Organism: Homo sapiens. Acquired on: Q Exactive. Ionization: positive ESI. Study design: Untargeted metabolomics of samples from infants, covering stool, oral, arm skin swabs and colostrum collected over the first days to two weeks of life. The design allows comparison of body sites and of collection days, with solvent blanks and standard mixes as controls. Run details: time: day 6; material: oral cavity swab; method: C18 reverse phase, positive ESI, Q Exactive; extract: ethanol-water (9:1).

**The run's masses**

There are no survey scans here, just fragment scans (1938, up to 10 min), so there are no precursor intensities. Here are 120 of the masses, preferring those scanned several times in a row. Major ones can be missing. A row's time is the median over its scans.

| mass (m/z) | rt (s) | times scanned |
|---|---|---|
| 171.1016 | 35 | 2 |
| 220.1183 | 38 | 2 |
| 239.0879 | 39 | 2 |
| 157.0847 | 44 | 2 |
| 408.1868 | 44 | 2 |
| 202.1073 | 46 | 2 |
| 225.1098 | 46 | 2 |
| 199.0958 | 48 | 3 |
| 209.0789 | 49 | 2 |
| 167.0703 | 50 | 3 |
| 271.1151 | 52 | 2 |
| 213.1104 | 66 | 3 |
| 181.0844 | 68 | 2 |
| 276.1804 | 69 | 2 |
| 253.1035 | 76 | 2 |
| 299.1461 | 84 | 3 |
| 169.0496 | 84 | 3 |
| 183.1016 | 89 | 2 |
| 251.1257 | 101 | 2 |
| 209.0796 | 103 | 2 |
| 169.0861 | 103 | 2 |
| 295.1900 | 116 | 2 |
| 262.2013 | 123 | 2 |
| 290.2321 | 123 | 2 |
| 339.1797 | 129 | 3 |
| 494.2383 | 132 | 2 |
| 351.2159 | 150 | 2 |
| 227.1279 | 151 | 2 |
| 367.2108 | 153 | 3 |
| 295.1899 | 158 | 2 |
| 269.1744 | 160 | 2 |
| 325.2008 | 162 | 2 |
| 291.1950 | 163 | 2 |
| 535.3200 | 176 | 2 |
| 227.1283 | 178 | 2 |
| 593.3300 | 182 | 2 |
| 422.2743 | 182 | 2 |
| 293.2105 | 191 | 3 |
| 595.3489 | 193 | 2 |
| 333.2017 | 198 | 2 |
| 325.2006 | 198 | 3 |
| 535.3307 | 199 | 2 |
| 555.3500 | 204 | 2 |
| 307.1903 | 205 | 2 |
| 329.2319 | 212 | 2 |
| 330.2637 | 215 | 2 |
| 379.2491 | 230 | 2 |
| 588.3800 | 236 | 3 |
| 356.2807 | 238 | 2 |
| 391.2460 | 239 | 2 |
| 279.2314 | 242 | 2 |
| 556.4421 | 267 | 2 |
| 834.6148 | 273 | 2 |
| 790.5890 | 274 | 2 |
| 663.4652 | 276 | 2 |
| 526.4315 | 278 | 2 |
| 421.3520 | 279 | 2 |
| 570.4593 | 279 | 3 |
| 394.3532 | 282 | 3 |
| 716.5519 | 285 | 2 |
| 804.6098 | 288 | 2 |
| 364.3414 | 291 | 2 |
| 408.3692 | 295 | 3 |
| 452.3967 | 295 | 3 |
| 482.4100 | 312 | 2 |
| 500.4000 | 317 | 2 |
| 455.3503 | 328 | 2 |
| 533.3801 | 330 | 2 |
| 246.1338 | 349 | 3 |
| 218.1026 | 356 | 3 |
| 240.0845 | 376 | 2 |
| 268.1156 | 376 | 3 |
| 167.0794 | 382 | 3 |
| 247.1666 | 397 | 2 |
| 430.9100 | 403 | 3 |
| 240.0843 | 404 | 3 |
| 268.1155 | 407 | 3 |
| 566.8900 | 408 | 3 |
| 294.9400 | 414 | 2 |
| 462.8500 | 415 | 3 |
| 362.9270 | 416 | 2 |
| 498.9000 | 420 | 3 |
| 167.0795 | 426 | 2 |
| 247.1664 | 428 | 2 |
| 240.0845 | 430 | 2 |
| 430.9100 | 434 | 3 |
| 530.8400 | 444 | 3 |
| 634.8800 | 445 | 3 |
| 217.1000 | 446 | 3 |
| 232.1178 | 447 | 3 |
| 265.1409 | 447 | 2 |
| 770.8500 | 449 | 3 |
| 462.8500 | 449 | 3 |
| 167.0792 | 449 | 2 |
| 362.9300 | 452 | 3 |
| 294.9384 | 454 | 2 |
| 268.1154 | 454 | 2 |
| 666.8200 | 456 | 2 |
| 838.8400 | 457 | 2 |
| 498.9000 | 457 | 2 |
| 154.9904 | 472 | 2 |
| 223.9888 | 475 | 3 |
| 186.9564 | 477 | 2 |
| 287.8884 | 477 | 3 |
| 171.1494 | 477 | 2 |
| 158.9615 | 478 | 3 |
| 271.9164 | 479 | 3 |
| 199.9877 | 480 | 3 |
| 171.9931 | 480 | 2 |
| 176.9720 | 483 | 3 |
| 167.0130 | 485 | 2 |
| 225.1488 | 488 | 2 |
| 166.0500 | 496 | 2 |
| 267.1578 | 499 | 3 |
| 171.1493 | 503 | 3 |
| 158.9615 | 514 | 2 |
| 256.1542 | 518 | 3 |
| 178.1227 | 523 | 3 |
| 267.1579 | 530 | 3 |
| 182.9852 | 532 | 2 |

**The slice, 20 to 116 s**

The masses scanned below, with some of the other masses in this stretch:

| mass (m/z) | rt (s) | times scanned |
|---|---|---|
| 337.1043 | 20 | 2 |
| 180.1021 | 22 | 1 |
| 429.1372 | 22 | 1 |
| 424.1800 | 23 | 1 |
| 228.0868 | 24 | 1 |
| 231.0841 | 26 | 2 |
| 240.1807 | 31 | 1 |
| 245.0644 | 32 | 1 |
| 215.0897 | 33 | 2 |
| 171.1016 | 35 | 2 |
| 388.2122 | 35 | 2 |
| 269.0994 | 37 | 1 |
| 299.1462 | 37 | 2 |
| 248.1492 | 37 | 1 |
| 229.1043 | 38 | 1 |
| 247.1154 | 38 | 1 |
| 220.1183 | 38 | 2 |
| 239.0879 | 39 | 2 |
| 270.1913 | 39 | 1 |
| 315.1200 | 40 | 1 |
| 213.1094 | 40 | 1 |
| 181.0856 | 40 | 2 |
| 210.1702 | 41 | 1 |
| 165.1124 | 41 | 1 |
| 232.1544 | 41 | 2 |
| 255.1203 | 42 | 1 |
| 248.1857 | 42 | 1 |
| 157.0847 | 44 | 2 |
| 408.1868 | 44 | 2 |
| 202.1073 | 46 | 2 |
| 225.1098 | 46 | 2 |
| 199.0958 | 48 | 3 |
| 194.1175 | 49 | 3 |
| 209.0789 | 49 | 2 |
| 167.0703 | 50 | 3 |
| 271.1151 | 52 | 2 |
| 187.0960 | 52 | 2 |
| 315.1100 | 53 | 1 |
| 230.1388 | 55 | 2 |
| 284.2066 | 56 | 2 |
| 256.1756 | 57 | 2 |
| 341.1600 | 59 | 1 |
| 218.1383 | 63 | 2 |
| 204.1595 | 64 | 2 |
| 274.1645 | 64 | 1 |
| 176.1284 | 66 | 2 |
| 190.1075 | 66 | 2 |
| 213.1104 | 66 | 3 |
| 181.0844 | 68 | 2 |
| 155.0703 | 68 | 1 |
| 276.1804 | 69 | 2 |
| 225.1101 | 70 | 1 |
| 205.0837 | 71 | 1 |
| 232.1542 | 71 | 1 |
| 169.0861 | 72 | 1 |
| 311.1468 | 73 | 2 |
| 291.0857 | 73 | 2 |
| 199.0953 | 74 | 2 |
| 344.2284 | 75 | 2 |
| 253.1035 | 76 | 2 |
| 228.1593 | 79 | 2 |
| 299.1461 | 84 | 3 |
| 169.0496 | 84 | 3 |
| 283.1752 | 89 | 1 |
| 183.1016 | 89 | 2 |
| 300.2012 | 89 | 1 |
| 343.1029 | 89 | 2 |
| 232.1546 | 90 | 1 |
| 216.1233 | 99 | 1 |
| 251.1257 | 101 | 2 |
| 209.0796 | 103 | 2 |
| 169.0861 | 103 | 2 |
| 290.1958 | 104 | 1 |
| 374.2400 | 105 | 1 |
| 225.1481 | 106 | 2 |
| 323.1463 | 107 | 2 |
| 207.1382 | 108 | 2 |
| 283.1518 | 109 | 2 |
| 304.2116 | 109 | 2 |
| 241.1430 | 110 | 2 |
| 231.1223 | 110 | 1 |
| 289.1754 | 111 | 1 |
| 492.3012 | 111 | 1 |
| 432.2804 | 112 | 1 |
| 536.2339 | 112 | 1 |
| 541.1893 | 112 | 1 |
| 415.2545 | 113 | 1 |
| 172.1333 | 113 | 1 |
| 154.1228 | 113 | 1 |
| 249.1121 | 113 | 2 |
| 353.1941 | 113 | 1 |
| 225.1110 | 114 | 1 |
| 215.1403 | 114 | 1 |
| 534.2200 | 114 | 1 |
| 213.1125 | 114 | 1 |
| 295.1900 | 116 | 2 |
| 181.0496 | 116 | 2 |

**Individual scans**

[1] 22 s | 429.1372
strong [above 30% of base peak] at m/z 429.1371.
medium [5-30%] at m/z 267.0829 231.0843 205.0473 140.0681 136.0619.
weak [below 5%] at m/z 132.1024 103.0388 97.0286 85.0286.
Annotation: Likely formula C17H26O11 ([M+Na]+, ion C17H26NaO11+).
Chance of each structure for C17H26O11 [M+Na]+: COc1cc(C(O)C(O)CO)cc(OC)c1OC1OC(CO)C(O)C(O)C1O 41% | something else 59%
Assigned peaks: m/z 429.1371 C17H26NaO11+ (precursor) | m/z 267.0829 C11H16NaO6+ (C6H10O5 lost) | m/z 231.0843 C8H16NaO6+ (C9H10O5 lost) | m/z 205.0473 C9H10NaO4+ | m/z 103.0388 C4H7O3+ | m/z 97.0286 C5H5O2+ | m/z 85.0286 C4H5O2+

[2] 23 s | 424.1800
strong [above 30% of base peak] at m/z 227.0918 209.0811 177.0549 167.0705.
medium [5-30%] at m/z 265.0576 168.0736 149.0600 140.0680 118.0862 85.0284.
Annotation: Appears at about the same time as scan 1, and together they fit one molecule, C17H26O11, as [M+Na]+ there and [M+NH4]+ here. The ion is then C17H30NO11+.
Assigned peaks: m/z 227.0918 C11H15O5+ (C6H15NO6 lost) | m/z 209.0811 C11H13O4+ | m/z 177.0549 C10H9O3+ | m/z 167.0705 C9H11O3+ | m/z 149.0600 C9H9O2+ | m/z 85.0284 C4H5O2+

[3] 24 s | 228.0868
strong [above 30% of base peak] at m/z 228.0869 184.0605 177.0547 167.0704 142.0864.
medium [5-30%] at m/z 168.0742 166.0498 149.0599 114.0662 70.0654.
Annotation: Likely formula C10H13NO5 ([M+H]+, ion C10H14NO5+).
Assigned peaks: m/z 228.0869 C10H14NO5+ (precursor) | m/z 184.0605 C8H10NO4+ (C2H4O lost) | m/z 167.0704 C9H11O3+ (CH3NO2 lost) | m/z 166.0498 C8H8NO3+ (C2H6O2 lost) | m/z 149.0599 C9H9O2+ (CH5NO3 lost) | m/z 142.0864 C7H12NO2+ (C3H2O3 lost) | m/z 70.0654 C4H8N+ (C6H6O5 lost)

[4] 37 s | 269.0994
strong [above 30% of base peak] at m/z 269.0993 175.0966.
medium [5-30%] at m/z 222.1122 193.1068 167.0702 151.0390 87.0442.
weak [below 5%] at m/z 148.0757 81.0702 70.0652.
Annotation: Likely formula C11H18O6 ([M+Na]+, ion C11H18NaO6+). This scan alone may not settle the call.
Assigned peaks: m/z 269.0993 C11H18NaO6+ (precursor) | m/z 193.1068 C8H17O5+ (C3HNaO lost) | m/z 175.0966 C8H15O4+ (C3H3NaO2 lost) | m/z 167.0702 C9H11O3+ | m/z 151.0390 C8H7O3+ | m/z 87.0442 C4H7O2+ (C7H11NaO4 lost) | m/z 81.0702 C6H9+ (C5H9NaO6 lost)

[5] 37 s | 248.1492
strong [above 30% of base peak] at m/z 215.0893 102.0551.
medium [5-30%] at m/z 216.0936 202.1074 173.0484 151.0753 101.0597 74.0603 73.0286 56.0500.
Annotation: Ion formula probably C11H22NO5+.
Assigned peaks: m/z 202.1074 C9H16NO4+ (C2H6O lost) | m/z 151.0753 C9H11O2+ | m/z 102.0551 C4H8NO2+ (C7H14O3 lost) | m/z 101.0597 C5H9O2+ (C6H13NO3 lost) | m/z 74.0603 C3H8NO+ (C8H14O4 lost) | m/z 73.0286 C3H5O2+ (C8H17NO3 lost) | m/z 56.0500 C3H6N+ (C8H16O5 lost)

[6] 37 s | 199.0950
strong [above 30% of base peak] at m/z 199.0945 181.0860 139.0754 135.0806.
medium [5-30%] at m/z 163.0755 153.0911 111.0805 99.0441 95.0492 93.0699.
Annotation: By mass alone: 93.0699 C7H9+. No formula scored well. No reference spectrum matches.

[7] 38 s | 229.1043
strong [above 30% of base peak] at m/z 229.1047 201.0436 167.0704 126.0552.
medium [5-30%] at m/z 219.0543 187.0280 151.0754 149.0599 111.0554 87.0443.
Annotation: The ion is C9H18NaO5+. This scan alone may not settle the call.

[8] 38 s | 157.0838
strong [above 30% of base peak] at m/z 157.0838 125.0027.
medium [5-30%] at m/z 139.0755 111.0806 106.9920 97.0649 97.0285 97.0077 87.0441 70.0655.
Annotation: By mass alone: 87.0441 C4H7O2+. No formula scored well. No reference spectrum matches.

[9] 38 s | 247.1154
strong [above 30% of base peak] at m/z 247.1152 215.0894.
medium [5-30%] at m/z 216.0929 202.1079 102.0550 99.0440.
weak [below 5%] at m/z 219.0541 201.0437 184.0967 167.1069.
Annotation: Ion formula probably C9H20NaO6+. This scan alone may not settle the call.
Assigned peaks: m/z 247.1152 C9H20NaO6+ (precursor) | m/z 215.0894 C8H16NaO5+ (CH4O lost) | m/z 99.0440 C5H7O2+

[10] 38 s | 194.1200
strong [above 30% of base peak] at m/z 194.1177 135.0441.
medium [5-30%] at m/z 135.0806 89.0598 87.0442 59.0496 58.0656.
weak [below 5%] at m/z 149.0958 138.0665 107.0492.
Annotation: Likely formula C11H15NO2 ([M+H]+, ion C11H16NO2+).
Assigned peaks: m/z 194.1177 C11H16NO2+ (precursor) | m/z 149.0958 C10H13O+ (CH3NO lost) | m/z 135.0441 C8H7O2+ (C3H9N lost) | m/z 107.0492 C7H7O+ (C4H9NO lost) | m/z 87.0442 C4H7O2+ (C7H9N lost) | m/z 59.0496 C3H7O+ (C8H9NO lost) | m/z 58.0656 C3H8N+ (C8H8O2 lost)

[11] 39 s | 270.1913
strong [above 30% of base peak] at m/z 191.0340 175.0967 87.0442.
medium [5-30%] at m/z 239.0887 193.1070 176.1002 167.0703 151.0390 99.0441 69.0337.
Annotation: Ion formula probably C11H28NO6+.
Assigned peaks: m/z 193.1070 C8H17O5+ | m/z 175.0967 C8H15O4+ | m/z 99.0441 C5H7O2+ | m/z 87.0442 C4H7O2+ | m/z 69.0337 C4H5O+

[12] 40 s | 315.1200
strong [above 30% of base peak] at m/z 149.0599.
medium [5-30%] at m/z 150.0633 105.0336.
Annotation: No formula scored well. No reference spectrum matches.

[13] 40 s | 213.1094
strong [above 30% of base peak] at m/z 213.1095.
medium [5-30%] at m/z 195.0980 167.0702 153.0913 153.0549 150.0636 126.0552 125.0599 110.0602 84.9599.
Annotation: Ion formula probably C9H18NaO4+. The call may need more than this one scan.

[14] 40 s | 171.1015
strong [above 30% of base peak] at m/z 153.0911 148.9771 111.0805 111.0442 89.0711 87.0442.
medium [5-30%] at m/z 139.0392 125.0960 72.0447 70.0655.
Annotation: Neutral losses: H2O to 153.0911, C2H4O2 to 111.0805. By mass alone: 87.0442 C4H7O2+. No formula scored well. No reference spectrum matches.

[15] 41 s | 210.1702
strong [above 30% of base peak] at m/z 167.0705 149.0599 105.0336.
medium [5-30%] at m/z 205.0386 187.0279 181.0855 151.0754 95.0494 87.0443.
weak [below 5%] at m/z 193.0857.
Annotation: Ion formula probably C9H24NO4+. The call may need more than this one scan. Some main peaks are unassigned, so the spectrum may be mixed.

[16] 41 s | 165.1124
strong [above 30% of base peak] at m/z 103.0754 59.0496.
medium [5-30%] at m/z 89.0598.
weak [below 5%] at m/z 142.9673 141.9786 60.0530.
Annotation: Likely Triethylene glycol monomethyl ether, COCCOCCOCCO (C7H16O4, [M+H]+). Class: Organooxygen compounds.
Chance of each structure for C7H16O4 [M+H]+: Triethylene glycol monomethyl ether, COCCOCCOCCO 74% | something else 26%
Assigned peaks: m/z 103.0754 C5H11O2+ from *CCOCCOC | m/z 89.0598 C4H9O2+ (C3H8O2 lost) | m/z 59.0496 C3H7O+ (C4H10O3 lost)

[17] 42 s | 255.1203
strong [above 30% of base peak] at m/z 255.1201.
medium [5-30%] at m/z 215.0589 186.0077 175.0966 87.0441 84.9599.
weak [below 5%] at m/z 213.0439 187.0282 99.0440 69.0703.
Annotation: Ion formula probably C11H20NaO5+. This scan alone may not settle the call.

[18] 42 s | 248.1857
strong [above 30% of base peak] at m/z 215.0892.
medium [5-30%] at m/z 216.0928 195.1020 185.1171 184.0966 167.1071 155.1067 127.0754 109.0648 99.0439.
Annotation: Ion formula probably C12H26NO4+.

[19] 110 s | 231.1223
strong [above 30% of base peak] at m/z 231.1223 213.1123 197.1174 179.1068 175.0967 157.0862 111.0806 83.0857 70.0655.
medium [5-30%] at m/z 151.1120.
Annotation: Neutral losses: H2O to 213.1123. By mass alone: 83.0857 C6H11+, 70.0655 C4H8N+. No formula scored well. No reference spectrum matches.

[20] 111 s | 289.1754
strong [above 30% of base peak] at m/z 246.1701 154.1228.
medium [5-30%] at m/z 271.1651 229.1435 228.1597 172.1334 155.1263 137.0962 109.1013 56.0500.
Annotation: Likely formula C13H24N2O5 ([M+H]+, ion C13H25N2O5+).
Assigned peaks: m/z 271.1651 C13H23N2O4+ (H2O lost) | m/z 246.1701 C12H24NO4+ (HNCO lost) | m/z 229.1435 C12H21O4+ (CH4N2O lost) | m/z 228.1597 C12H22NO3+ (CH3NO2 lost) | m/z 172.1334 C9H18NO2+ (C4H7NO3 lost) | m/z 154.1228 C9H16NO+ (C4H9NO4 lost) | m/z 137.0962 C9H13O+ (C4H12N2O4 lost) | m/z 109.1013 C8H13+ (C5H12N2O5 lost) | m/z 56.0500 C3H6N+

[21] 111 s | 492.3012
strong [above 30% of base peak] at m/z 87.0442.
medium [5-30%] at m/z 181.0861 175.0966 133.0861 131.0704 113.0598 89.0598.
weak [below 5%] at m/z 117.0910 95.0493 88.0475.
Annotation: Tentatively OCCOCCOCCOCCOCCOOCCOCCOCCOCCOCCO or a related isomer (C20H42O12, [M+NH4]+).
Chance of each structure for C20H42O12 [M+NH4]+: OCCOCCOCCOCCOCCOOCCOCCOCCOCCOCCO 20% | something else 80%
Assigned peaks: m/z 181.0861 C10H13O3+ | m/z 175.0966 C8H15O4+ | m/z 133.0861 C6H13O3+ | m/z 131.0704 C6H11O3+ | m/z 117.0910 C6H13O2+ | m/z 113.0598 C6H9O2+ | m/z 95.0493 C6H7O+ | m/z 89.0598 C4H9O2+ | m/z 87.0442 C4H7O2+

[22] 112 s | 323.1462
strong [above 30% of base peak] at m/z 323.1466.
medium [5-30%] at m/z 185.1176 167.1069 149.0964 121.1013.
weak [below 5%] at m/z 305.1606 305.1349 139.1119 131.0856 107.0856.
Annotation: Likely formula C15H24O6 ([M+Na]+, ion C15H24NaO6+).
Assigned peaks: m/z 323.1466 C15H24NaO6+ (precursor) | m/z 305.1349 C15H22NaO5+ (H2O lost) | m/z 185.1176 C10H17O3+ (C5H7NaO3 lost) | m/z 167.1069 C10H15O2+ (C5H9NaO4 lost) | m/z 149.0964 C10H13O+ (C5H11NaO5 lost) | m/z 139.1119 C9H15O+ (C6H9NaO5 lost) | m/z 131.0856 C10H11+ | m/z 107.0856 C8H11+

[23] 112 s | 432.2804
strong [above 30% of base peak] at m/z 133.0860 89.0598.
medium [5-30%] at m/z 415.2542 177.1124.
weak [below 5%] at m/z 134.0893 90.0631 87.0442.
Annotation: Likely Nonaethylene glycol, OCCOCCOCCOCCOCCOCCOCCOCCOCCO (C18H38O10, [M+NH4]+). Class: Organooxygen compounds.
Chance of each structure for C18H38O10 [M+NH4]+: Nonaethylene glycol, OCCOCCOCCOCCOCCOCCOCCOCCOCCO 88% | something else 12%
Assigned peaks: m/z 415.2542 C18H39O10+ (NH3 lost) | m/z 177.1124 C8H17O4+ from *CCOCCOCCOCCO | m/z 133.0860 C6H13O3+ from *CCOCCOCCO | m/z 89.0598 C4H9O2+ from *CCOCCO | m/z 87.0442 C4H7O2+

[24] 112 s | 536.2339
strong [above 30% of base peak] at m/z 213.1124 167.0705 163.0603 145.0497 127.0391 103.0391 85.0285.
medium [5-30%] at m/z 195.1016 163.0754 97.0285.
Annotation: Likely formula C23H34O13 ([M+NH4]+, ion C23H38NO13+).
Assigned peaks: m/z 213.1124 C11H17O4+ | m/z 195.1016 C11H15O3+ | m/z 167.0705 C9H11O3+ | m/z 163.0754 C10H11O2+ | m/z 163.0603 C6H11O5+ | m/z 145.0497 C6H9O4+ | m/z 127.0391 C6H7O3+ | m/z 103.0391 C4H7O3+ | m/z 97.0285 C5H5O2+ | m/z 85.0285 C4H5O2+

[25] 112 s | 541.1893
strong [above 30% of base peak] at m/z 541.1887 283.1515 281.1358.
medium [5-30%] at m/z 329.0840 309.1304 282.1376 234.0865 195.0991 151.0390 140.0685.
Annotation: Comes out with scan 24, and together they fit one molecule, C23H34O13, as [M+NH4]+ there and [M+Na]+ here. So this ion is probably C23H34NaO13+.
Chance of each structure for C23H34O13 [M+Na]+: COc1cc(CCCO)cc(OC)c1OC1OC(COC(=O)CC(C)(O)CC(=O)O)C(O)C(O)C1O (in silico) 11% | something else 89%
Assigned peaks: m/z 541.1887 C23H34NaO13+ (precursor) | m/z 329.0840 C12H18NaO9+ | m/z 309.1304 C14H22NaO6+ | m/z 283.1515 C13H24NaO5+ | m/z 281.1358 C13H22NaO5+ | m/z 234.0865 C11H15NaO4+• | m/z 195.0991 C9H16NaO3+ | m/z 151.0390 C8H7O3+

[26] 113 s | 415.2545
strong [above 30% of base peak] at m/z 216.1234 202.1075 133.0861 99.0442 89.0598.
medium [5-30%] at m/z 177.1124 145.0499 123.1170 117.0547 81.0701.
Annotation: Elutes with scan 23, and the two masses fit one molecule, C18H38O10, as [M+NH4]+ there and [M+H]+ here. Likely Nonaethylene glycol, OCCOCCOCCOCCOCCOCCOCCOCCOCCO (C18H38O10, [M+H]+).
Chance of each structure for C18H38O10 [M+H]+: Nonaethylene glycol, OCCOCCOCCOCCOCCOCCOCCOCCOCCO 75% | something else 25%
Assigned peaks: m/z 177.1124 C8H17O4+ from *CCOCCOCCOCCO | m/z 145.0499 C6H9O4+ | m/z 133.0861 C6H13O3+ from *CCOCCOCCO | m/z 123.1170 C9H15+ | m/z 117.0547 C5H9O3+ | m/z 99.0442 C5H7O2+ | m/z 89.0598 C4H9O2+ from *CCOCCO | m/z 81.0701 C6H9+

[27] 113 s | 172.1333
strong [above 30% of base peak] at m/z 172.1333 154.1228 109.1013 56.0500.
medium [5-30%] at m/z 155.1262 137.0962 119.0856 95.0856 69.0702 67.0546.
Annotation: The ion is C9H18NO2+.
Assigned peaks: m/z 172.1333 C9H18NO2+ (precursor) | m/z 154.1228 C9H16NO+ (H2O lost) | m/z 137.0962 C9H13O+ (H2O + NH3 lost) | m/z 119.0856 C9H11+ (2 H2O + NH3 lost) | m/z 109.1013 C8H13+ (CH5NO2 lost) | m/z 95.0856 C7H11+ (C2H7NO2 lost) | m/z 69.0702 C5H9+ (C4H9NO2 lost) | m/z 67.0546 C5H7+ (C4H11NO2 lost) | m/z 56.0500 C3H6N+ (C6H12O2 lost)

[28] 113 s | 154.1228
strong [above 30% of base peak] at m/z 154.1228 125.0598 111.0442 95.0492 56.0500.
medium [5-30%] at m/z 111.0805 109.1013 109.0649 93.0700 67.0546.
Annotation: The ion is C9H16NO+.
Chance of each structure for C9H17NO2 [M+H-H2O]+: gabapentin, NCC1(CC(=O)O)CCCCC1 22% | something else 78%
Assigned peaks: m/z 154.1228 C9H16NO+ (precursor) | m/z 111.0805 C7H11O+ (C2H5N lost) | m/z 109.1013 C8H13+ (CH3NO lost) | m/z 109.0649 C7H9O+ (C2H7N lost) | m/z 95.0492 C6H7O+ (C3H9N lost) | m/z 93.0700 C7H9+ (C2H7NO lost) | m/z 67.0546 C5H7+ (C4H9NO lost) | m/z 56.0500 C3H6N+ (C6H10O lost)

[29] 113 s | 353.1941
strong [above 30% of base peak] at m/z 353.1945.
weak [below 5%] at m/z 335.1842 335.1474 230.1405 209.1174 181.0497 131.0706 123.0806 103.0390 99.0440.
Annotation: Neutral losses: H2O to 335.1842. By mass alone: 103.0390 C4H7O3+. No formula scored well. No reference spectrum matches.

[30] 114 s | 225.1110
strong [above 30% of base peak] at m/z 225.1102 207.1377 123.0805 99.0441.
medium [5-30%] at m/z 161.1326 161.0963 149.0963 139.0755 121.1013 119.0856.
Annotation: Neutral losses: CH2O2 + H2O to 161.0963. By mass alone: 119.0856 C9H11+. No formula scored well. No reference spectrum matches.

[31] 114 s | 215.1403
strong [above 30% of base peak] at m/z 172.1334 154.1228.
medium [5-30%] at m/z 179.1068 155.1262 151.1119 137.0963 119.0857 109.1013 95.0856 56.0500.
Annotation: Likely formula C10H18N2O3 ([M+H]+, ion C10H19N2O3+).
Chance of each structure for C10H18N2O3 [M+H]+: Dethiobiotin, CC1NC(=O)NC1CCCCCC(=O)O 38% | 2-[1-[(carbamoylamino)methyl]cyclohexyl]acetic acid, NC(=O)NCC1(CC(=O)O)CCCCC1 4% | something else 58%
Assigned peaks: m/z 172.1334 C9H18NO2+ (HNCO lost) | m/z 154.1228 C9H16NO+ (CH3NO2 lost) | m/z 137.0963 C9H13O+ (CH6N2O2 lost) | m/z 119.0857 C9H11+ | m/z 109.1013 C8H13+ (C2H6N2O3 lost) | m/z 95.0856 C7H11+ (C3H8N2O3 lost) | m/z 56.0500 C3H6N+ (C7H13NO3 lost)

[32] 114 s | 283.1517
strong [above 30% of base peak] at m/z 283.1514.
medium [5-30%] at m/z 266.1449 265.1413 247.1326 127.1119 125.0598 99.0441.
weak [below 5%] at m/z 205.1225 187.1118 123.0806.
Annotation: Neutral losses: H2O to 265.1413. Formula candidates: C13H24NaO5+ 0.15. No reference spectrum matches.

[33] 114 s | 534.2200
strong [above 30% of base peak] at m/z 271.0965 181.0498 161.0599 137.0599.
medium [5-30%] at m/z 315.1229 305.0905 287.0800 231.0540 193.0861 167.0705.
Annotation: The ion is C23H36NO13+.
Assigned peaks: m/z 287.0800 C15H13NO5+• | m/z 271.0965 C16H15O4+ | m/z 193.0861 C11H13O3+ | m/z 181.0498 C9H9O4+ | m/z 167.0705 C9H11O3+ | m/z 161.0599 C10H9O2+ | m/z 137.0599 C8H9O2+

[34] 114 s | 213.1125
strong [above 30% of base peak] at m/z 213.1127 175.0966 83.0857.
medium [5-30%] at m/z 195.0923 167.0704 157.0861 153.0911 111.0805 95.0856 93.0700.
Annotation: Likely formula C11H16O4 ([M+H]+, ion C11H17O4+).
Chance of each structure for C11H16O4 [M+H]+: 8-oxo-8-prop-2-ynoxyoctanoic acid, C#CCOC(=O)CCCCCCC(=O)O 24% | something else 76%
Assigned peaks: m/z 213.1127 C11H17O4+ (precursor) | m/z 175.0966 C8H15O4+ (C3H2 lost) | m/z 167.0704 C9H11O3+ (C2H6O lost) | m/z 157.0861 C8H13O3+ (C3H4O lost) | m/z 153.0911 C9H13O2+ (C2H4O2 lost) | m/z 111.0805 C7H11O+ (C4H6O3 lost) | m/z 95.0856 C7H11+ (C4H6O4 lost) | m/z 93.0700 C7H9+ (C4H8O4 lost) | m/z 83.0857 C6H11+ (C5H6O4 lost)

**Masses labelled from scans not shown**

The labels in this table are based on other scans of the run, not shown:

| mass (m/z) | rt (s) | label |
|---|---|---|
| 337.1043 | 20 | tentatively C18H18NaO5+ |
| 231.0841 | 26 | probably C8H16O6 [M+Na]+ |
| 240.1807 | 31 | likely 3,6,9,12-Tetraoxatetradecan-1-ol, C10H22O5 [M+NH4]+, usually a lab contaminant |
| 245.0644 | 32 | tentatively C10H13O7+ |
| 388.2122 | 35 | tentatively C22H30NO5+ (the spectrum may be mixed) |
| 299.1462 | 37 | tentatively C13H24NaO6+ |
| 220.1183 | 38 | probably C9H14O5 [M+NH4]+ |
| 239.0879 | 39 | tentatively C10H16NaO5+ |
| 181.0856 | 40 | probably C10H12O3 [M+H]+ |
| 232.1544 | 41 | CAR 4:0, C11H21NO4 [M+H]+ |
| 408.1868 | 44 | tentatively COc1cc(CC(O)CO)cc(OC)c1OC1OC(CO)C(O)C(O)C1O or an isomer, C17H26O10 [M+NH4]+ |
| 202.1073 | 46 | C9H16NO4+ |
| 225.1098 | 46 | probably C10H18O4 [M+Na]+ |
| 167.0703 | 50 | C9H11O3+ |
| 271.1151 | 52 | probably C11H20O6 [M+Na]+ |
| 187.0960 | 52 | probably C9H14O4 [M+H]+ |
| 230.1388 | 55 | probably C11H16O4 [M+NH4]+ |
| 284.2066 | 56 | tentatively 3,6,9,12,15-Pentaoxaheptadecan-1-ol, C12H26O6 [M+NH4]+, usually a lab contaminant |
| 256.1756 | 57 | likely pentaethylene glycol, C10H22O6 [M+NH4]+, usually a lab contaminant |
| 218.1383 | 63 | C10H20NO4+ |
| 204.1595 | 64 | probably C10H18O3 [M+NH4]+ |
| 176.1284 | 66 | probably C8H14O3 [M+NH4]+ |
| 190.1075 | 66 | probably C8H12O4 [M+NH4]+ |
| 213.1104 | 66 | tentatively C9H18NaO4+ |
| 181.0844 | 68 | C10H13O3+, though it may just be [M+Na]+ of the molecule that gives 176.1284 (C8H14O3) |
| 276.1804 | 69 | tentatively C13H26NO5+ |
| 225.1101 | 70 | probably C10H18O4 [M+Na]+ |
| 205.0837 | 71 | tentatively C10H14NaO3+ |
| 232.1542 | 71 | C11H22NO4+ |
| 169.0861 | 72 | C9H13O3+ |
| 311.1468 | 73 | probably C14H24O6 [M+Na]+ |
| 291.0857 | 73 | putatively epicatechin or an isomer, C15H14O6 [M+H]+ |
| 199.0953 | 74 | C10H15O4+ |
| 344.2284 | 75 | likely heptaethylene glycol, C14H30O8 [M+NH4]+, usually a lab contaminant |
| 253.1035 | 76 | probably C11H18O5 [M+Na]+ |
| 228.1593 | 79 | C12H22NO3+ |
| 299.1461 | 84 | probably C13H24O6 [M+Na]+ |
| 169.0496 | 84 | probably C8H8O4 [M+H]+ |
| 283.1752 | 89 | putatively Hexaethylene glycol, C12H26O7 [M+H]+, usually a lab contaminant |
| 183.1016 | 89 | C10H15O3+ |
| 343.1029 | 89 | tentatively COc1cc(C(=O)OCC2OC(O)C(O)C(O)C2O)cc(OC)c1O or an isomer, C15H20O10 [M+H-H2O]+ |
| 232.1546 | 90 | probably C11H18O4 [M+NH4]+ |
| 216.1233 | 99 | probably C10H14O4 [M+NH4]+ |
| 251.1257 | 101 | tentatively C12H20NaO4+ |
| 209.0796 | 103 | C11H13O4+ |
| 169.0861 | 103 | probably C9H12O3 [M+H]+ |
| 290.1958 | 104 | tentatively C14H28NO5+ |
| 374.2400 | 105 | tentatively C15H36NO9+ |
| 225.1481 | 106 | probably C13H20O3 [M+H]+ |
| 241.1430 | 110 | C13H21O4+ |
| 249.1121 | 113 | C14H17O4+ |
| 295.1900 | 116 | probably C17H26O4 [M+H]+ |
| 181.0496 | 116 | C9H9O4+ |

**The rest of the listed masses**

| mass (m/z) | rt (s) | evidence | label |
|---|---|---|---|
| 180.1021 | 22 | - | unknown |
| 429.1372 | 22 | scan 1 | probably C17H26O11 [M+Na]+ |
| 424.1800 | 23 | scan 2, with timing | probably [M+NH4]+ of the molecule that gives 429.1372 (C17H26O11) |
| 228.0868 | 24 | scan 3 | probably C10H13NO5 [M+H]+ |
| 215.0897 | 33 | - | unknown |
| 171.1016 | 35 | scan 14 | unknown |
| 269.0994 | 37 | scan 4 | probably C11H18O6 [M+Na]+ |
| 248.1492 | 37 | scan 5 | tentatively C11H22NO5+ |
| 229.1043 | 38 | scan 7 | probably C9H18NaO5+ |
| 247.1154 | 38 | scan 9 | tentatively C9H20NaO6+ |
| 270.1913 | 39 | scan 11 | tentatively C11H28NO6+ |
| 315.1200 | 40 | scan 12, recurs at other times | unknown (perhaps background, or a peak's tail) |
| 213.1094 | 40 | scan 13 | tentatively C9H18NaO4+ |
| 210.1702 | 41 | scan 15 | tentatively C9H24NO4+ (the spectrum may be mixed) |
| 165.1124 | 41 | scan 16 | likely Triethylene glycol monomethyl ether, C7H16O4 [M+H]+, usually a lab contaminant |
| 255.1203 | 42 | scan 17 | tentatively C11H20NaO5+ |
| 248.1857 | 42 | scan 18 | tentatively C12H26NO4+ |
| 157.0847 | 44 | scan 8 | unknown |
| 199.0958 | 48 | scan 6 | unknown |
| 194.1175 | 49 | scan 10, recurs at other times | probably C11H15NO2 [M+H]+ (perhaps background, or a peak's tail) |
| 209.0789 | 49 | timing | probably [M+Na]+ of the molecule that gives 187.0960 (C9H14O4) |
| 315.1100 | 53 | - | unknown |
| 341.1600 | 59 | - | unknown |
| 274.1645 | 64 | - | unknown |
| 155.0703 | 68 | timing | probably [M+H-H2O]+ of the molecule that gives 190.1075 (C8H12O4) |
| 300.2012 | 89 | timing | probably [M+NH4]+ of the molecule that gives 283.1752 (putatively Hexaethylene glycol), usually a lab contaminant |
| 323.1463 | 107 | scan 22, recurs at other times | probably C15H24O6 [M+Na]+ (perhaps background, or a peak's tail) |
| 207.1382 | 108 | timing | probably [M+H-H2O]+ of the molecule that gives 225.1481 (C13H20O3) |
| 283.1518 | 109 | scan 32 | unknown |
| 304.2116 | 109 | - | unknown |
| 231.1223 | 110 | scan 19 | unknown |
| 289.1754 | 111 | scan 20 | probably C13H24N2O5 [M+H]+ |
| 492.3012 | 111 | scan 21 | tentatively OCCOCCOCCOCCOCCOOCCOCCOCCOCCOCCO or an isomer, C20H42O12 [M+NH4]+, usually a lab contaminant |
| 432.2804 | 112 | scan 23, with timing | probably [M+NH4]+ of the molecule that gives 415.2545 (likely Nonaethylene glycol), usually a lab contaminant |
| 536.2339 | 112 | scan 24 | probably C23H34O13 [M+NH4]+ |
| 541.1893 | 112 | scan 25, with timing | probably [M+Na]+ of the molecule that gives 536.2339 (C23H34O13) |
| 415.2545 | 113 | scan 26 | likely Nonaethylene glycol, C18H38O10 [M+H]+, usually a lab contaminant |
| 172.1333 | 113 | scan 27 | C9H18NO2+ |
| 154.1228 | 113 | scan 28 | C9H16NO+ |
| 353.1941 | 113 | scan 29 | unknown |
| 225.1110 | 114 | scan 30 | unknown |
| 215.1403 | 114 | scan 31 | probably C10H18N2O3 [M+H]+ |
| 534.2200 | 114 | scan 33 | C23H36NO13+ |
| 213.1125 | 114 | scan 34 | probably C11H16O4 [M+H]+ |

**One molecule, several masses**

- At 22 s, 2 masses probably come from one molecule, C17H26O11: 429.1372 [M+Na]+ and 424.1800 [M+NH4]+.
- At 52 s, 2 masses probably come from one molecule, C9H14O4: 187.0960 [M+H]+ and 209.0789 [M+Na]+.
- At 66 s, 2 masses probably come from one molecule, C8H12O4: 190.1075 [M+NH4]+ and 155.0703 [M+H-H2O]+.
- At 89 s, 2 masses probably come from one molecule, putatively Hexaethylene glycol (C12H26O7), usually a lab contaminant: 283.1752 [M+H]+ and 300.2012 [M+NH4]+.
- At 106 s, 2 masses probably come from one molecule, C13H20O3: 225.1481 [M+H]+ and 207.1382 [M+H-H2O]+.
- At 112 s, 2 masses probably come from one molecule, C23H34O13: 536.2339 [M+NH4]+ and 541.1893 [M+Na]+.
- At 113 s, 2 masses probably come from one molecule, likely Nonaethylene glycol (C18H38O10), usually a lab contaminant: 415.2545 [M+H]+ and 432.2804 [M+NH4]+.